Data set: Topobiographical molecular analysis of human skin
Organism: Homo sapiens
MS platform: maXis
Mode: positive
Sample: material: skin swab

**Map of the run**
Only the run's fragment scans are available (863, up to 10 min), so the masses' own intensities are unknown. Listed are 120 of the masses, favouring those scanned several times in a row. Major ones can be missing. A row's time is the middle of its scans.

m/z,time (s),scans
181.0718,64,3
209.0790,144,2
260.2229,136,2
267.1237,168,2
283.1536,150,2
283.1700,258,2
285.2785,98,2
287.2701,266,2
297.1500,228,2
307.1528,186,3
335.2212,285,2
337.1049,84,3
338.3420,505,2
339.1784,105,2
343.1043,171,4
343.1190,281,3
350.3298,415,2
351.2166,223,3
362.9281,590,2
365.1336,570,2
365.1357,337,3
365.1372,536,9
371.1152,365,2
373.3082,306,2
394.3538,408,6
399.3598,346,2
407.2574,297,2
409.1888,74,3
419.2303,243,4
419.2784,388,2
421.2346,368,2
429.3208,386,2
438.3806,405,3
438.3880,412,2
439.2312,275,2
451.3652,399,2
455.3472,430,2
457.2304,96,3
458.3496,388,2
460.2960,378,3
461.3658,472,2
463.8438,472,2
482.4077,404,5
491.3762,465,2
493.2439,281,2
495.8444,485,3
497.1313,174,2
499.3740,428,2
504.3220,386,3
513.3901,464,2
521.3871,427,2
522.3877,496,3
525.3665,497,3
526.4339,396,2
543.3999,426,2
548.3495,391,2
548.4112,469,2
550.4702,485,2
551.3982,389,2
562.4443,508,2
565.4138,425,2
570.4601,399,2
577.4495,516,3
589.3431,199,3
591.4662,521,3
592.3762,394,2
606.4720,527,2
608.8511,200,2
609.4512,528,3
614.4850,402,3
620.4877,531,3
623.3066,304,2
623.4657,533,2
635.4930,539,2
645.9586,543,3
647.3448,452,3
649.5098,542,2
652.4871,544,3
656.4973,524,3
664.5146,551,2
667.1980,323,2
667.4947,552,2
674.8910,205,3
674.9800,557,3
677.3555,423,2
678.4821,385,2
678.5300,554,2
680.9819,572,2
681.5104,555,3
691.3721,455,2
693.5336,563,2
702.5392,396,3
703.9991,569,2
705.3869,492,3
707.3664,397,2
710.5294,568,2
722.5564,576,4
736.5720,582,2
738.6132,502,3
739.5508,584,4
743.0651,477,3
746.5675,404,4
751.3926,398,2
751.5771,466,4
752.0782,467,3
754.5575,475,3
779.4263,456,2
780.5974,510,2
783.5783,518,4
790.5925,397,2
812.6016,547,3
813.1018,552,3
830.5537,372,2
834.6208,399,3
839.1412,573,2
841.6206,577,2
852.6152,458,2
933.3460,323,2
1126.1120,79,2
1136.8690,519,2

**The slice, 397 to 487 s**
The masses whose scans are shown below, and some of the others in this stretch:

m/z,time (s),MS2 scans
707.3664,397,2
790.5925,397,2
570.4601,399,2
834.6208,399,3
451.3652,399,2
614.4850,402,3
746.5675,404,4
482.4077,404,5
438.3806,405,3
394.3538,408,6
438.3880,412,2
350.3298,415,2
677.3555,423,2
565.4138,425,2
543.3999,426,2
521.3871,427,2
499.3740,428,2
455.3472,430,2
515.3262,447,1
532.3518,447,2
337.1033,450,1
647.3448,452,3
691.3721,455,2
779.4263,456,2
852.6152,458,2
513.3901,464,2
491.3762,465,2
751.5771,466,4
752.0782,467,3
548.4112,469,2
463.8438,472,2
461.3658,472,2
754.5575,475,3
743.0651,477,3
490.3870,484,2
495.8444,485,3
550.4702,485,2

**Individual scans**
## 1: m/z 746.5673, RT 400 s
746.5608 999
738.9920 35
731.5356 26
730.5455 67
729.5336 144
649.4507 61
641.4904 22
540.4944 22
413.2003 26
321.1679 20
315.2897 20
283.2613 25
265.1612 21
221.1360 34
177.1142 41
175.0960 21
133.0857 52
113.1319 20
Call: Best ion formula, uncertain: C37H80NO13+. This scan alone may not settle the call.
Peaks: 113.1319 C8H17+; 133.0857 C6H13O3+; 175.0960 C8H15O4+; 221.1360 C10H21O5+; 265.1612 C12H25O6+; 283.2613 C18H35O2+; 315.2897 C19H39O3+; 321.1679 C18H25O5+; 729.5336 C37H77O13+; 746.5608 C37H80NO13+ (precursor)

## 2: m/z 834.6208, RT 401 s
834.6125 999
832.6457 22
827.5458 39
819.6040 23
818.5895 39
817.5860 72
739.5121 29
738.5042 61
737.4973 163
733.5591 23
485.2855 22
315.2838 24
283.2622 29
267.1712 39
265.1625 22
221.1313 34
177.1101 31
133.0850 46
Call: Ion C41H88NO15+, likely [M+NH4]+ of C41H84O15; structure open. This scan alone may not settle the call.
Ranked candidates for C41H84O15 [M+NH4]+: CCCCCCCCCCCCCOCCOCCOCCOCCOCCOCCOCCOCCOCCOCCOCCOCCOCCOCCO: 0.13; CC(C)CCCCCCCCCCOCCOCCOCCOCCOCCOCCOCCOCCOCCOCCOCCOCCOCCOCCO: 0.04; not listed: 0.83
Peaks: 133.0850 C6H13O3+; 177.1101 C8H17O4+; 221.1313 C17H17+; 265.1625 C12H25O6+; 267.1712 C19H23O+; 283.2622 C18H35O2+; 315.2838 C19H39O3+; 739.5121 C38H75O13+; 817.5860 C41H85O15+; 834.6125 C41H88NO15+ (precursor)

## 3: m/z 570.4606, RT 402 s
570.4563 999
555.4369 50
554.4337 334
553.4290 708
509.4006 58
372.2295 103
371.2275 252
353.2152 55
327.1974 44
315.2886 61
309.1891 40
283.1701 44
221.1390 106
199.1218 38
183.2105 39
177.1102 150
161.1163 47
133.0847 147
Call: Ion C29H64NO9+, likely [M+NH4]+ of C29H60O9; structure open. Likely class: Organooxygen compounds.
Ranked candidates for C29H60O9 [M+NH4]+: CCCCCCCCCCCCCOCCOCCOCCOCCOCCOCCOCCOCCO: 0.24; not listed: 0.76
Peaks: 133.0847 C6H13O3+; 161.1163 C8H17O3+; 177.1102 C8H17O4+; 183.2105 C13H27+; 221.1390 C10H21O5+; 309.1891 C14H29O7+; 327.1974 C14H31O8+; 371.2275 C16H35O9+; 509.4006 C27H57O8+; 553.4290 C29H61O9+; 570.4563 C29H64NO9+ (precursor)

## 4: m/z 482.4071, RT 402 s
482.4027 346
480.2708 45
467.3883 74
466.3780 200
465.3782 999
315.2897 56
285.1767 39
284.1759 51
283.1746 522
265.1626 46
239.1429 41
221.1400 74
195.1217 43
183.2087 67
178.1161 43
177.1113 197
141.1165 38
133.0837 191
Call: Ion C25H56NO7+, likely [M+NH4]+ of C25H52O7; structure open. Likely class: Organooxygen compounds.
Ranked candidates for C25H52O7 [M+NH4]+: CCCCCCCCCCCCCOCCOCCOCCOCCOCCOCCO: 0.33; CC(C)CCCCCCCCCCOCCOCCOCCOCCOCCOCCO: 0.15; not listed: 0.52
Peaks: 183.2087 C13H27+; 195.1217 C8H19O5+; 265.1626 C12H25O6+; 283.1746 C12H27O7+; 465.3782 C25H53O7+; 482.4027 C25H56NO7+ (precursor)

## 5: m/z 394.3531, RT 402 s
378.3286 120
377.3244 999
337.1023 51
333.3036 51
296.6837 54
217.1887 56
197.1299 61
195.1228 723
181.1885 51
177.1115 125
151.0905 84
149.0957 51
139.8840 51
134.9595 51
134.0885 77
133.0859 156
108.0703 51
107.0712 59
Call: Ion C21H48NO5+, likely [M+NH4]+ of C21H44O5; structure open.
Ranked candidates for C21H44O5 [M+NH4]+: 2-[2-[2-(2-tridecoxyethoxy)ethoxy]ethoxy]ethanol, CCCCCCCCCCCCCOCCOCCOCCOCCO: 0.10; not listed: 0.90
Peaks: 107.0712 C4H11O3+; 149.0957 C10H13O+; 195.1228 C8H19O5+; 377.3244 C21H45O5+

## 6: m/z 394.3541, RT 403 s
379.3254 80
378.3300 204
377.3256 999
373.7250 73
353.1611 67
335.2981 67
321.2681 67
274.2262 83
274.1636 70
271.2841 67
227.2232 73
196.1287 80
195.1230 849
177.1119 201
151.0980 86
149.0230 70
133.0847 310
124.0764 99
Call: Ion C21H48NO5+, likely [M+NH4]+ of C21H44O5; structure open.
Ranked candidates for C21H44O5 [M+NH4]+: 2-[2-[2-(2-tridecoxyethoxy)ethoxy]ethoxy]ethanol, CCCCCCCCCCCCCOCCOCCOCCOCCO: 0.10; not listed: 0.90
Peaks: 195.1230 C8H19O5+; 377.3256 C21H45O5+

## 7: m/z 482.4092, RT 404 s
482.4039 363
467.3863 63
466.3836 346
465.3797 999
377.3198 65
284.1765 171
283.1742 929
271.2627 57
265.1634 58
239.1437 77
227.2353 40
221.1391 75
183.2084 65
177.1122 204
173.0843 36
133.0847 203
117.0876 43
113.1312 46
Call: Ion C25H56NO7+, likely [M+NH4]+ of C25H52O7; structure open.
Ranked candidates for C25H52O7 [M+NH4]+: CCCCCCCCCCCCCOCCOCCOCCOCCOCCOCCO: 0.33; CC(C)CCCCCCCCCCOCCOCCOCCOCCOCCOCCO: 0.15; not listed: 0.52
Peaks: 113.1312 C8H17+; 183.2084 C13H27+; 227.2353 C15H31O+; 265.1634 C12H25O6+; 283.1742 C12H27O7+; 377.3198 C21H45O5+; 465.3797 C25H53O7+; 482.4039 C25H56NO7+ (precursor)

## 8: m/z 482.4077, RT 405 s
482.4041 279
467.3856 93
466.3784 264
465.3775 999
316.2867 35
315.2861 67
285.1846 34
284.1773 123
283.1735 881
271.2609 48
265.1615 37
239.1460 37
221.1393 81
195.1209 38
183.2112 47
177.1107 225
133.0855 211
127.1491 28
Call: Ion C25H56NO7+, likely [M+NH4]+ of C25H52O7; structure open. Likely class: Organooxygen compounds.
Ranked candidates for C25H52O7 [M+NH4]+: CCCCCCCCCCCCCOCCOCCOCCOCCOCCOCCO: 0.33; CC(C)CCCCCCCCCCOCCOCCOCCOCCOCCOCCO: 0.15; not listed: 0.52
Peaks: 183.2112 C13H27+; 283.1735 C12H27O7+; 465.3775 C25H53O7+; 482.4041 C25H56NO7+ (precursor)

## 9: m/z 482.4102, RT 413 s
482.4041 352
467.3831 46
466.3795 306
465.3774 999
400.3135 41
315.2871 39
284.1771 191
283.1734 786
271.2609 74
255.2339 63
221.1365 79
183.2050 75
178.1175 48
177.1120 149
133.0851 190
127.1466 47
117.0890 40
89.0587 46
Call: Ion C25H56NO7+, likely [M+NH4]+ of C25H52O7; structure open. Likely class: Organooxygen compounds.
Ranked candidates for C25H52O7 [M+NH4]+: CCCCCCCCCCCCCOCCOCCOCCOCCOCCOCCO: 0.33; CC(C)CCCCCCCCCCOCCOCCOCCOCCOCCOCCO: 0.15; not listed: 0.52
Peaks: 117.0890 C6H13O2+; 127.1466 C9H19+; 283.1734 C12H27O7+; 465.3774 C25H53O7+; 482.4041 C25H56NO7+ (precursor)

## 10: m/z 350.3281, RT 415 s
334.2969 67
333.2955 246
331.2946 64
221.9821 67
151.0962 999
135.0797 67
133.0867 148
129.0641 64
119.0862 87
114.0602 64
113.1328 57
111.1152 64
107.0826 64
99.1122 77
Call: Ion C19H44NO4+, likely [M+NH4]+ of C19H40O4; structure open. This scan alone may not settle the call.
Peaks: 111.1152 C8H15+; 113.1328 C8H17+; 119.0862 C9H11+; 151.0962 C6H15O4+; 333.2955 C19H41O4+

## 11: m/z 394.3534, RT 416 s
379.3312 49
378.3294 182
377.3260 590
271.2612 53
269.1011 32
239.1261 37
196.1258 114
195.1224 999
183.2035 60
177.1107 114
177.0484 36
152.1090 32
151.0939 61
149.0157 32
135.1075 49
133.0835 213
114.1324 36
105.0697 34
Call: Ion C21H48NO5+, likely [M+NH4]+ of C21H44O5; structure open. This scan alone may not settle the call.
Ranked candidates for C21H44O5 [M+NH4]+: 2-[2-[2-(2-tridecoxyethoxy)ethoxy]ethoxy]ethanol, CCCCCCCCCCCCCOCCOCCOCCOCCO: 0.19; 2-[2-[2-[2-(11-methyldodecoxy)ethoxy]ethoxy]ethoxy]ethanol, CC(C)CCCCCCCCCCOCCOCCOCCOCCO: 0.08; CCCCCCCCCC(C)CCOCCOCCOCCOCCO (in silico): 0.03; not listed: 0.70
Peaks: 151.0939 C6H15O4+; 195.1224 C8H19O5+; 377.3260 C21H45O5+

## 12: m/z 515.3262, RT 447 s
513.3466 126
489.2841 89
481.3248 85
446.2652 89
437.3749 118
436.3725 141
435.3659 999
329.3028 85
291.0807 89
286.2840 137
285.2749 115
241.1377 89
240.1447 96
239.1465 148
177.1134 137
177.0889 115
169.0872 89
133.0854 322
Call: [M+H]+ of C24H50O9S; a weak lead is CCCCCCCCCCCCCCOCCOCCOCCOCCOCCOS(=O)(=O)O or something close to it. Likely class: Organic sulfuric acids and derivatives. This scan alone may not settle the call.
Peaks: 133.0854 C6H13O3+; 177.0889 C11H13O2+; 285.2749 C18H37O2+; 329.3028 C20H41O3+; 435.3659 C24H51O6+

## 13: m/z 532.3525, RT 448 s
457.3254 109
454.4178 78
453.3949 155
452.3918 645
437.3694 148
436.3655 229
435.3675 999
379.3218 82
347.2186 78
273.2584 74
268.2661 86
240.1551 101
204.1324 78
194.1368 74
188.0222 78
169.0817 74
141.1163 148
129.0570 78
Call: Comes out with scan 12, and together they fit one molecule, C24H50O9S, as [M+H]+ there and [M+NH4]+ here. The ion is then C24H54NO9S+.
Peaks: 188.0222 C3H10NO6S+; 194.1368 C8H20NO4+; 435.3675 C24H51O6+; 436.3655 C23H50NO6+

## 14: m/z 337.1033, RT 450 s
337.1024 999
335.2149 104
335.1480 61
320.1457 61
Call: Composition C18H18NaO5+; not identified further. Another ion of the same compound would help confirm this.

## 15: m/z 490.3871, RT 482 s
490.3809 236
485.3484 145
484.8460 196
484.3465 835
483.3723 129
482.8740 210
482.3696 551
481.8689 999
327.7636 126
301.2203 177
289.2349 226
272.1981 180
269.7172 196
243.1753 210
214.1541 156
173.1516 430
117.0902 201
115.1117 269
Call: Best ion formula, uncertain: C30H52NO4+. This scan alone may not settle the call. Some main peaks are unassigned, so the spectrum may be mixed.

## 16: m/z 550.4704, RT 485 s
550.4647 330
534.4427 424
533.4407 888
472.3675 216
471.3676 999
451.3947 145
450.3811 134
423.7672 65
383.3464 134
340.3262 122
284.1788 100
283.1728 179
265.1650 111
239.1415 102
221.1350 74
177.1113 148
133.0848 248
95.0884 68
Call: Ion C30H64NO7+, likely [M+NH4]+ of C30H60O7; structure open. This scan alone may not settle the call.
Ranked candidates for C30H60O7 [M+NH4]+: CCCCCCCCC=CCCCCCCCCOCCOCCOCCOCCOCCOCCO: 0.39; not listed: 0.61
Peaks: 221.1350 C10H21O5+; 265.1650 C12H25O6+; 283.1728 C12H27O7+; 450.3811 C24H52NO6+; 533.4407 C30H61O7+; 550.4647 C30H64NO7+ (precursor)

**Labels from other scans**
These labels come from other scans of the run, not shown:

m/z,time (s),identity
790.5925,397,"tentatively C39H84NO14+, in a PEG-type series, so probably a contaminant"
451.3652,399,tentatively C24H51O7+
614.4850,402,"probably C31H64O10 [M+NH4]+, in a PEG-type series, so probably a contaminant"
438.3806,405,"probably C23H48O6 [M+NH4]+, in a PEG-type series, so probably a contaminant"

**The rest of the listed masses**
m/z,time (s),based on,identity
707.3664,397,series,"probably a PEG-type polymer or detergent, one of a series 44.026 Da apart in neutral mass"
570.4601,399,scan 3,"probably C29H60O9 [M+NH4]+, in a PEG-type series, so probably a contaminant"
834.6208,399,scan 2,"probably C41H84O15 [M+NH4]+, in a PEG-type series, so probably a contaminant"
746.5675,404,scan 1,"tentatively C37H80NO13+, in a PEG-type series, so probably a contaminant"
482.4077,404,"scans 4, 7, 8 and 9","probably C25H52O7 [M+NH4]+, in a PEG-type series, so probably a contaminant"
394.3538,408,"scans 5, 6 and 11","probably C21H44O5 [M+NH4]+, in a PEG-type series, so probably a contaminant"
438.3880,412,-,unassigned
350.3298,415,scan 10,"probably C19H40O4 [M+NH4]+, in a PEG-type series, so probably a contaminant"
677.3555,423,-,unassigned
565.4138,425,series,"probably a PEG-type polymer or detergent, one of a series 44.026 Da apart in neutral mass"
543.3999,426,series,"probably a PEG-type polymer or detergent, one of a series 44.026 Da apart in neutral mass"
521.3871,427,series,"probably a PEG-type polymer or detergent, one of a series 44.026 Da apart in neutral mass"
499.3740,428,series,"probably a PEG-type polymer or detergent, one of a series 44.026 Da apart in neutral mass"
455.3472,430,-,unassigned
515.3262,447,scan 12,"tentatively CCCCCCCCCCCCCCOCCOCCOCCOCCOCCOS(=O)(=O)O or an isomer, C24H50O9S [M+H]+, usually a lab contaminant"
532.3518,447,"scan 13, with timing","probably [M+NH4]+ of the molecule that gives 515.3262 (tentatively CCCCCCCCCCCCCCOCCOCCOCCOCCOCCOS(=O)(=O)O or an isomer), usually a lab contaminant"
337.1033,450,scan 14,probably C18H18NaO5+
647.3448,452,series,"probably a PEG-type polymer or detergent, one of a series 44.026 Da apart in neutral mass"
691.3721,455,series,"probably a PEG-type polymer or detergent, one of a series 44.026 Da apart in neutral mass"
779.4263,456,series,"probably a PEG-type polymer or detergent, one of a series 44.026 Da apart in neutral mass"
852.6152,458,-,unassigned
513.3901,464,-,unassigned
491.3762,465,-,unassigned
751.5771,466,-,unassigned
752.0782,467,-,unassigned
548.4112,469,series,"probably a PEG-type polymer or detergent, one of a series 44.026 Da apart in neutral mass"
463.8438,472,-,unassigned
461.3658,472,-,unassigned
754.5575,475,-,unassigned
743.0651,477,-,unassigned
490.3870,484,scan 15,tentatively C30H52NO4+ (the spectrum may be mixed)
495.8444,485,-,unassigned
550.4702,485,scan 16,probably C30H60O7 [M+NH4]+

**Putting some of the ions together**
- At 447 s, 2 masses probably come from one molecule, tentatively CCCCCCCCCCCCCCOCCOCCOCCOCCOCCOS(=O)(=O)O or an isomer (C24H50O9S), usually a lab contaminant: 515.3262 [M+H]+ and 532.3518 [M+NH4]+.